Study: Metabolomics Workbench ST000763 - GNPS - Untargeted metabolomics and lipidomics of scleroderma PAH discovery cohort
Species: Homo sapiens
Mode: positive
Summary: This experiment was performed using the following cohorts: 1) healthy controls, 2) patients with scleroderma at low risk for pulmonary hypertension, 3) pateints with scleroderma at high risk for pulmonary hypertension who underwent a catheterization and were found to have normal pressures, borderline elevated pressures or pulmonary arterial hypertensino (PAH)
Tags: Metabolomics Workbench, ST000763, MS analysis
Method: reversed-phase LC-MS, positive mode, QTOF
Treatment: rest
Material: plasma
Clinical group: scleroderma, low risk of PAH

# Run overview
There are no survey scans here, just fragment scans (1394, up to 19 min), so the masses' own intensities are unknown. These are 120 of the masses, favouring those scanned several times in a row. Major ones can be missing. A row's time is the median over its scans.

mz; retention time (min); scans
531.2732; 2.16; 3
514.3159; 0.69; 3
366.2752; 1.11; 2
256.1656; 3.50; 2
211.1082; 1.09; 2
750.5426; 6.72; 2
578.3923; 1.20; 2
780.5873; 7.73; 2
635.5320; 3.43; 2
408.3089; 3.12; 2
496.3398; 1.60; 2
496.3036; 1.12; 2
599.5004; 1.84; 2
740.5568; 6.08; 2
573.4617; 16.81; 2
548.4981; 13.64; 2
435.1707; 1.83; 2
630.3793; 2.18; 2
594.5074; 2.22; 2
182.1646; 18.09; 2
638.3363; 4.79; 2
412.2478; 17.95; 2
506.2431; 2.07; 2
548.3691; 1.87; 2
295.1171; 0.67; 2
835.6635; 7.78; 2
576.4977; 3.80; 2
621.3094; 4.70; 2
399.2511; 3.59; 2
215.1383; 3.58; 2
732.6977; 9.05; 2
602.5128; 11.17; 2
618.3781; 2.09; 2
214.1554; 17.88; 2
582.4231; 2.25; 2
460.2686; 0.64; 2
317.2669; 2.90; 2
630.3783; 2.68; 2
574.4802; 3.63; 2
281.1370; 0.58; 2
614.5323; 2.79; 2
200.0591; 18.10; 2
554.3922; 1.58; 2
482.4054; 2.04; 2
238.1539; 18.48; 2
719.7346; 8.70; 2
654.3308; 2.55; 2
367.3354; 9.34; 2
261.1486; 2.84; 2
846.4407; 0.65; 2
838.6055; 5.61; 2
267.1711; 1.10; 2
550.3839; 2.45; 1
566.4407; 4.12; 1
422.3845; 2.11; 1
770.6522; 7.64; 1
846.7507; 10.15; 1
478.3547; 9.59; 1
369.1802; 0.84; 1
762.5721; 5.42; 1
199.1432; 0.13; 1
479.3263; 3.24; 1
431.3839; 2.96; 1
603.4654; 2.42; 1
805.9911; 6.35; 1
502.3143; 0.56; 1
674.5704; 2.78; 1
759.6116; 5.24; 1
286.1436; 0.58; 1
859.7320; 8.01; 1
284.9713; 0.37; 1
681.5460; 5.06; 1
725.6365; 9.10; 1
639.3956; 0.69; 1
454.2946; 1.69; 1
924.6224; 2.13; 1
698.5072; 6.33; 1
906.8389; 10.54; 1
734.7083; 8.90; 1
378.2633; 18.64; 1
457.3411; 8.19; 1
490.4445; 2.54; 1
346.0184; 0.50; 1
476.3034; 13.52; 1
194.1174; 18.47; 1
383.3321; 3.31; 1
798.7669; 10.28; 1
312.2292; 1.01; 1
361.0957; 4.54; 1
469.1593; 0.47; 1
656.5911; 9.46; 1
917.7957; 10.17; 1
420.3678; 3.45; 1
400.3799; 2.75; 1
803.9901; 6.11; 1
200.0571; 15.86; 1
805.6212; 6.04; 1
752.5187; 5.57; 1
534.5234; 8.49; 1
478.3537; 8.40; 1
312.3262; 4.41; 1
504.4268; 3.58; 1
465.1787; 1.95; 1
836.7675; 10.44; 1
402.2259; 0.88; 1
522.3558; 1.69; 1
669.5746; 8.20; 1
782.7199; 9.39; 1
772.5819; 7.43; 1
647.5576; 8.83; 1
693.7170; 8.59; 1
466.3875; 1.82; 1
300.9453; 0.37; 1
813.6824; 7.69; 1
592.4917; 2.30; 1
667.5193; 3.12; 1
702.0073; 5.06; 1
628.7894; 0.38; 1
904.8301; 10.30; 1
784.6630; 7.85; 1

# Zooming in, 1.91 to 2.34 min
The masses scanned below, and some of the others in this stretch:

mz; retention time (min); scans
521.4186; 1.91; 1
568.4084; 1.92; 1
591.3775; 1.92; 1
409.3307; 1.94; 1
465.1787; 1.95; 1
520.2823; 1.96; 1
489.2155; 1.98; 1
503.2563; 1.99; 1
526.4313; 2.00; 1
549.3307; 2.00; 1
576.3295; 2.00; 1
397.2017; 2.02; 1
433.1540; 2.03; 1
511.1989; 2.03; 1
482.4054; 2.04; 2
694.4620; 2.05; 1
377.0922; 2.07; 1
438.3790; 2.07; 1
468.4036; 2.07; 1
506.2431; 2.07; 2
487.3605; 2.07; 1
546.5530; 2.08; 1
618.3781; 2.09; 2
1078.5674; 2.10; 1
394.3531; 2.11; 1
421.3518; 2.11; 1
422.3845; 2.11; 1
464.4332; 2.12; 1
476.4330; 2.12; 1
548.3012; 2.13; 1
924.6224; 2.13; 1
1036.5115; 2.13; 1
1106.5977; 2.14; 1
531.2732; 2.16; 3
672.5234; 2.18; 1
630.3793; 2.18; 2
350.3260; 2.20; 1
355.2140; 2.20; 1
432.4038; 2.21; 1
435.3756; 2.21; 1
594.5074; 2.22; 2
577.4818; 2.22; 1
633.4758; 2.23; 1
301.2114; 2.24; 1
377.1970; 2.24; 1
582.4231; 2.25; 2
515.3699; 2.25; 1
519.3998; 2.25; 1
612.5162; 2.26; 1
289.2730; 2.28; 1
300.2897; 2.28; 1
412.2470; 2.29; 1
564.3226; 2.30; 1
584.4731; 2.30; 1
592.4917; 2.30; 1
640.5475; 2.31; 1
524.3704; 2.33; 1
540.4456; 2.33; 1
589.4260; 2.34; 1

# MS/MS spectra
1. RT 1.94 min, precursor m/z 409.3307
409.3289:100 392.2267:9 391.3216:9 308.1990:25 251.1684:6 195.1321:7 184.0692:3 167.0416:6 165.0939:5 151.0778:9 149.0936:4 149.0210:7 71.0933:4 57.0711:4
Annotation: Best ion formula, uncertain: C25H45O4+. This scan alone may not settle the call.

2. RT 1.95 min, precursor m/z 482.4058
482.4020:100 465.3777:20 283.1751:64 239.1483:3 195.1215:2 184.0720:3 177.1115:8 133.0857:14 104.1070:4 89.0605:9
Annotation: By mass alone: 104.1070 C5H14NO+, 89.0605 C4H9O2+. Formula: undetermined. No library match.

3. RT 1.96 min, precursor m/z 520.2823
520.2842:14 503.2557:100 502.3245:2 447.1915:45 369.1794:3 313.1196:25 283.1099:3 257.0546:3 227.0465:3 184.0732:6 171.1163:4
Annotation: Losses from the precursor: NH3 to 503.2557. Formula candidates: C30H38N3O5+, score 0.10. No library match.

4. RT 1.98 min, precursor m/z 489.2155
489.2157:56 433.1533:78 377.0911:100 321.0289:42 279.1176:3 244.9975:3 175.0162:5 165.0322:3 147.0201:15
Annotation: Best ion formula, uncertain: C23H39O7P2+. Another ion of the same compound would help confirm this. (p = 0.80).
Peaks:
- 489.2157 precursor
- 433.1533 C19H31O7P2+ (C4H8 lost)
- 377.0911 C15H23O7P2+
- 321.0289 C11H15O7P2+
- 175.0162 C6H8O4P+
- 147.0201 C5H8O3P+

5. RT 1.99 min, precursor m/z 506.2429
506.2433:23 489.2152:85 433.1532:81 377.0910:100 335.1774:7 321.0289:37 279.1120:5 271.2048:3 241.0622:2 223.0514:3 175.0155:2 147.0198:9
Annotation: Ion C23H42NO7P2+, likely [M+NH4]+ of C23H38O7P2; structure open. (p = 0.81).
Ranked candidates for C23H38O7P2 [M+NH4]+:
- CC(C)(C)c1cc(C(C)(C)C)c(OP2OCC3(CO2)COP(=O)(O)OC3)c(C(C)(C)C)c1 (in silico) 18%
- none of these 82%
Peaks:
- 506.2433 precursor
- 489.2152 C23H39O7P2+ (NH3 lost)
- 433.1532 C19H31O7P2+ (C4H11N lost)
- 377.0910 C15H23O7P2+
- 335.1774 C19H28O3P+
- 321.0289 C11H15O7P2+
- 279.1120 C8H25O6P2+
- 147.0198 C5H8O3P+

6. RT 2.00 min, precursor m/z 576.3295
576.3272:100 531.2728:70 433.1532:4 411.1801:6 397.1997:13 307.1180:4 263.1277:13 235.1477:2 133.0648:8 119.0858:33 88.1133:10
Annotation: Losses from the precursor: C2H7N to 531.2728. By mass alone: 119.0858 C9H11+. Formula candidates: C35H46NO6+, score 0.12. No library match.

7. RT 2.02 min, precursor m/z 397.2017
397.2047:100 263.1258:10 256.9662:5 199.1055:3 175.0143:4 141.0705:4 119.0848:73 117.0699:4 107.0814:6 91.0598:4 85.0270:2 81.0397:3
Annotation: By mass alone: 141.0705 C11H9+, 119.0848 C9H11+, 107.0814 C3H11N2O2+. Formula: undetermined. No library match.

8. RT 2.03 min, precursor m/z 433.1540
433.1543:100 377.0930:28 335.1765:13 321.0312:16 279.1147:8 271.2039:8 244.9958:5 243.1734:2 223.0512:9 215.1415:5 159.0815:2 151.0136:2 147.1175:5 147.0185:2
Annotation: Losses from the precursor: C4H8 to 377.0930. By mass alone: 147.1175 C11H15+. Formula: undetermined. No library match.

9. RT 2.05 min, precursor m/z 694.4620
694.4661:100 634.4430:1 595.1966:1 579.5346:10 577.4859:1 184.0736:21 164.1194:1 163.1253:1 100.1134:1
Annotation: Best ion formula, uncertain: C35H69NO10P+. (p = 0.58).
Peaks:
- 694.4661 precursor
- 634.4430 C33H65NO8P+ (C2H4O2 lost)
- 184.0736 C5H15NO4P+

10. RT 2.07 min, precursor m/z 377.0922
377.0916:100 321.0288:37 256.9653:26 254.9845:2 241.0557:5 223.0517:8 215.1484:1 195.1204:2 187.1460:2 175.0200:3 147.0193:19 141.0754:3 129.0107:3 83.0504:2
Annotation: Likely iron adduct ion: FeC17H23NO5+. (p = 0.82)

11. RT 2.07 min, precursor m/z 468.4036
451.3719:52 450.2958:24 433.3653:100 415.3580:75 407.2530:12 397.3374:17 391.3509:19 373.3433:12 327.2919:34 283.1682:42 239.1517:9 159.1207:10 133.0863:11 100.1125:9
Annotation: Best ion formula, uncertain: C28H54NO4+. This scan alone may not settle the call.

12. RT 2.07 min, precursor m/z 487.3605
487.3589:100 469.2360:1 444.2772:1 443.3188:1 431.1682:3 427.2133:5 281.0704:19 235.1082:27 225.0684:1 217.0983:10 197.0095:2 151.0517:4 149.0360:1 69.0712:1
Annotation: Composition C25H52NaO7+; not identified further. Another ion of the same compound would help confirm this.

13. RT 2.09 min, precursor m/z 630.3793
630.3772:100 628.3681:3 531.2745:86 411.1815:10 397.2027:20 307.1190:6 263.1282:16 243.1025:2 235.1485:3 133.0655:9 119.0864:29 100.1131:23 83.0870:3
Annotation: By mass alone: 119.0864 C9H11+, 100.1131 C6H14N+. Formula candidates: C39H52NO6+, score 0.12. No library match.

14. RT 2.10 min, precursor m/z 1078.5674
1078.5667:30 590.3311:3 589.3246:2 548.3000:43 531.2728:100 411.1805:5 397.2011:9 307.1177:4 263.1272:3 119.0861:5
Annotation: Best ion formula, uncertain: C66H80NO12+. Another ion of the same compound would help confirm this. Much of the strong signal is not assigned to this ion.

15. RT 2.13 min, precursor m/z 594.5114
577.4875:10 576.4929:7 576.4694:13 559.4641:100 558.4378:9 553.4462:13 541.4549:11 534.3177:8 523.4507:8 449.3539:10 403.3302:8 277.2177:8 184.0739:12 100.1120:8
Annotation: By mass alone: 100.1120 C6H14N+. Formula: undetermined. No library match.

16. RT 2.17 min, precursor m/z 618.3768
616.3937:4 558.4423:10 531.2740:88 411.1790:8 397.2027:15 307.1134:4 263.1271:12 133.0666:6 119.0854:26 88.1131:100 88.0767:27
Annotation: By mass alone: 119.0854 C9H11+, 88.1131 C5H14N+, 88.0767 C4H10NO+. Formula candidates: C38H52NO6+, score 0.26. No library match.

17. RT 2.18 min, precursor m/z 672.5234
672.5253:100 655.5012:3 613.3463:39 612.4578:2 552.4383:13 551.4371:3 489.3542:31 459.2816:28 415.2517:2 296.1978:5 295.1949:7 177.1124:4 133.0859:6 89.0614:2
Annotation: Ion C34H74NO11+, likely [M+NH4]+ of C34H70O11; structure open.

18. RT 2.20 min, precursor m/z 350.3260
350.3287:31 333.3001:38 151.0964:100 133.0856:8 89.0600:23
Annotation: Tentatively 2-[2-(2-tridecoxyethoxy)ethoxy]ethanol, CCCCCCCCCCCCCOCCOCCOCCO or a related isomer (C19H40O4, [M+NH4]+). (p = 0.51). Likely class: Organooxygen compounds.
Peaks:
- 350.3287 precursor
- 333.3001 C19H41O4+ (NH3 lost)
- 151.0964 C6H15O4+

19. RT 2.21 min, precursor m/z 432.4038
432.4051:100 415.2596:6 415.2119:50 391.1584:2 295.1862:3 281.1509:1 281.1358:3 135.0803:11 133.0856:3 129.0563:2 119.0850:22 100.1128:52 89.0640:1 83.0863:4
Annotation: Best ion formula, uncertain: C25H54NO4+. (p = 0.58).
Peaks:
- 432.4051 precursor
- 135.0803 C9H11O+
- 119.0850 C9H11+
- 100.1128 C6H14N+
- 83.0863 C6H11+

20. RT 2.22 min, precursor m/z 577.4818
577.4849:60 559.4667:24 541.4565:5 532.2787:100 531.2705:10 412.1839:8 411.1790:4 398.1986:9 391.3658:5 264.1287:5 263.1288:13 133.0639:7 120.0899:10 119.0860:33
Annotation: Composition C36H65O5+; not identified further. This scan alone may not settle the call.

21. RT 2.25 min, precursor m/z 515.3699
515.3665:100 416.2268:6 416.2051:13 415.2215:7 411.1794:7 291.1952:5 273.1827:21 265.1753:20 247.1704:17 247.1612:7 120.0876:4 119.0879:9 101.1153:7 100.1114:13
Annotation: By mass alone: 100.1114 C6H14N+. Formula: undetermined. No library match.

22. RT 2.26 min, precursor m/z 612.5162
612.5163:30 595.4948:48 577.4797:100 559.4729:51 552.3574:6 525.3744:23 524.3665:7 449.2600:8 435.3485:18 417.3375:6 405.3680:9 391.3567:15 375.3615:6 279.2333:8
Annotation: Best ion formula, uncertain: C36H70NO6+. Another ion of the same compound would help confirm this.

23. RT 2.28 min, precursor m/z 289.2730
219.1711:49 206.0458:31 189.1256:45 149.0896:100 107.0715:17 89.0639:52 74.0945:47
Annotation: Best ion formula, uncertain: C17H37O3+. This scan alone may not settle the call.

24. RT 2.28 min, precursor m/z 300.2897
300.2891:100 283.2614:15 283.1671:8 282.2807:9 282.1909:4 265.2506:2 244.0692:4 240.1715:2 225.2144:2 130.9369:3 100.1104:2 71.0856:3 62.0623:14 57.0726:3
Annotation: Composition C18H38NO2+; not identified further. This scan alone may not settle the call.

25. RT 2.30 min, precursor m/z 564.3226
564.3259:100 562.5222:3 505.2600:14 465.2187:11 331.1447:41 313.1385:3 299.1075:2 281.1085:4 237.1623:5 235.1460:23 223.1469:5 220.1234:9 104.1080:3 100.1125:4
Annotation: By mass alone: 104.1080 C5H14NO+, 100.1125 C6H14N+. Formula: undetermined. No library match.

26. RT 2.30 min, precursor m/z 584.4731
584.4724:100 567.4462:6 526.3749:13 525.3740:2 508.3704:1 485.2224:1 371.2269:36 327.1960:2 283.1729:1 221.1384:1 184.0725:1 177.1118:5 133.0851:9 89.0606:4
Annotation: Tentatively CCCCCCCCCCCCCCOCCOCCOCCOCCOCCOCCOCCOCCO or a related isomer (C30H62O9, [M+NH4]+). (p = 0.51). Likely class: Organooxygen compounds.
Ranked candidates for C30H62O9 [M+NH4]+:
- CCCCCCCCCCCCCCOCCOCCOCCOCCOCCOCCOCCOCCO 39%
- CCCCCCCCCCCCC(C)OCCOCCOCCOCCOCCOCCOCCOCCO (in silico) 5%
- none of these 56%
Peaks:
- 584.4724 precursor
- 567.4462 C30H63O9+ (NH3 lost)
- 371.2269 C16H35O9+
- 177.1118 C8H17O4+
- 89.0606 C4H9O2+

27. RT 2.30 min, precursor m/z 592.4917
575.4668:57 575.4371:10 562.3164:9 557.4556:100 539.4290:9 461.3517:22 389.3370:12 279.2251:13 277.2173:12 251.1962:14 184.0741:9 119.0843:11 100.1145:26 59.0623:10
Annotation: Composition C36H66NO5+; not identified further. This scan alone may not settle the call. (p = 0.93).
Ranked candidates:
- CC(C(O)C(O)C(O)C(O)C(O)CN)C1CCC2(C)C1CCC1(C)C2CCC2C3(C)CCC(C)C(C)(C)C3CCC21C as [M+H]+ 16%
- 2-heptacosyl-2,5,7-trihydroxy-3H-chromen-4-one, CCCCCCCCCCCCCCCCCCCCCCCCCCCC1(O)CC(=O)c2c(O)cc(O)cc2O1 as [M+NH4]+ 3%
- none of these 81%
Peaks:
- 575.4668 C36H63O5+ (NH3 lost)
- 557.4556 C36H61O4+ (H2O + NH3 lost)
- 461.3517 C28H47NO4+•
- 277.2173 C18H29O2+

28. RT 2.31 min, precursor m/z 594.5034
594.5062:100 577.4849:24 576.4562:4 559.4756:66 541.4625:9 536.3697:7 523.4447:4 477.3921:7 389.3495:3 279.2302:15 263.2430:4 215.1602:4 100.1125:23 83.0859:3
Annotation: Best ion formula, uncertain: C36H68NO5+. This scan alone may not settle the call. (p = 0.75).
Peaks:
- 594.5062 precursor
- 577.4849 C36H65O5+ (NH3 lost)
- 559.4756 C36H63O4+ (H2O + NH3 lost)
- 541.4625 C36H61O3+ (2 H2O + NH3 lost)
- 477.3921 C30H53O4+
- 83.0859 C6H11+

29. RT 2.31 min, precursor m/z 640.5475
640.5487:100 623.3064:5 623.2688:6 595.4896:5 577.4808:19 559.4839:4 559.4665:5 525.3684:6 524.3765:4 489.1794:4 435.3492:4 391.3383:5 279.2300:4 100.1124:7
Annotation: Losses from the precursor: C2H7N to 595.4896. By mass alone: 100.1124 C6H14N+. Formula: undetermined. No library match.

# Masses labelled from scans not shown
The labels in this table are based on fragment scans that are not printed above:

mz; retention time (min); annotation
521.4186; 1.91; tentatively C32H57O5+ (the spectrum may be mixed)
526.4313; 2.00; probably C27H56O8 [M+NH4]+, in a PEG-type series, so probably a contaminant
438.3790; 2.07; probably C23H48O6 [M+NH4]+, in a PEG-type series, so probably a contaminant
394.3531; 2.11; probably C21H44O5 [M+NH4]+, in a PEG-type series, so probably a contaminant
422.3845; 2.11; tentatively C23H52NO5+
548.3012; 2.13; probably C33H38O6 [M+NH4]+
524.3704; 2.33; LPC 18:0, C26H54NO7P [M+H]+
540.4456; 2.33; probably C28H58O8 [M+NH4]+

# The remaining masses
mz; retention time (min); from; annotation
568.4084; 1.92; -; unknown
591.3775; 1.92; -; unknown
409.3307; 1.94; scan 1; tentatively C25H45O4+
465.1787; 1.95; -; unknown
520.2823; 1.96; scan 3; unknown
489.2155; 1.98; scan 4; tentatively C23H39O7P2+
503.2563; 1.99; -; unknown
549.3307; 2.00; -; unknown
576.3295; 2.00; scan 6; unknown
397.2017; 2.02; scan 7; unknown
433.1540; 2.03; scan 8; unknown
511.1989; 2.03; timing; probably [M+Na]+ of the molecule that gives 506.2431 (C23H38O7P2)
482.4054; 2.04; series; probably an ethoxylated polymer, one of a series with steps of C2H4O
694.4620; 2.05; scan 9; tentatively C35H69NO10P+
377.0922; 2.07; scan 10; probably an iron adduct ion
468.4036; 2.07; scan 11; tentatively C28H54NO4+
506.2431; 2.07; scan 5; probably C23H38O7P2 [M+NH4]+
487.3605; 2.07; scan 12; probably C25H52NaO7+
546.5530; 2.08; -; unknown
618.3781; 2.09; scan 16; unknown
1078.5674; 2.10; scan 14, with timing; probably [2M+NH4]+ of the molecule that gives 548.3012 (C33H38O6)
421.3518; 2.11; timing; probably [M+H]+ of the molecule that gives 438.3790 (C23H48O6), in a PEG-type series, so probably a contaminant
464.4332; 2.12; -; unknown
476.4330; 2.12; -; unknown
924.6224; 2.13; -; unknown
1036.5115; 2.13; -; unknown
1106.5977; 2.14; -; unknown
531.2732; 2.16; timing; probably [M+H]+ of the molecule that gives 548.3012 (C33H38O6)
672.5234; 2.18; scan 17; probably C34H70O11 [M+NH4]+
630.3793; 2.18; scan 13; unknown
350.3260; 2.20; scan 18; tentatively 2-[2-(2-tridecoxyethoxy)ethoxy]ethanol or an isomer, C19H40O4 [M+NH4]+, usually a lab contaminant
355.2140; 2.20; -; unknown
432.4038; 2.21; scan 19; tentatively C25H54NO4+
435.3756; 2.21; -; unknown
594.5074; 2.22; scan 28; tentatively C36H68NO5+
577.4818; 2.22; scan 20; probably C36H65O5+
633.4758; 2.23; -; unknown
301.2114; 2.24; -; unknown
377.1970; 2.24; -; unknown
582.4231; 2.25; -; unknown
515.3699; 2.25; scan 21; unknown
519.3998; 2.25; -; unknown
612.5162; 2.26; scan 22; tentatively C36H70NO6+
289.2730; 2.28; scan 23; tentatively C17H37O3+
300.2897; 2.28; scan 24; probably C18H38NO2+
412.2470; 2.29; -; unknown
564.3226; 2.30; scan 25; unknown
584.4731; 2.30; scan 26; tentatively CCCCCCCCCCCCCCOCCOCCOCCOCCOCCOCCOCCOCCO or an isomer, C30H62O9 [M+NH4]+, usually a lab contaminant
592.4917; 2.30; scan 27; probably C36H66NO5+
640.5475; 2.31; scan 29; unknown
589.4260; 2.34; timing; probably [M+Na]+ of the molecule that gives 584.4731 (tentatively CCCCCCCCCCCCCCOCCOCCOCCOCCOCCOCCOCCOCCO or an isomer), usually a lab contaminant

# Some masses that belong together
- At 2.07 min, 2 masses probably come from one molecule, C23H48O6, in a PEG-type series, so probably a contaminant: 438.3790 [M+NH4]+ and 421.3518 [M+H]+.
- At 2.07 min, 2 masses probably come from one molecule, C23H38O7P2: 506.2431 [M+NH4]+ and 511.1989 [M+Na]+.
- At 2.13 min, 3 masses probably come from one molecule, C33H38O6: 548.3012 [M+NH4]+, 531.2732 [M+H]+ and 1078.5674 [2M+NH4]+.
- At 2.30 min, 2 masses probably come from one molecule, tentatively CCCCCCCCCCCCCCOCCOCCOCCOCCOCCOCCOCCOCCO or an isomer (C30H62O9), usually a lab contaminant: 584.4731 [M+NH4]+ and 589.4260 [M+Na]+.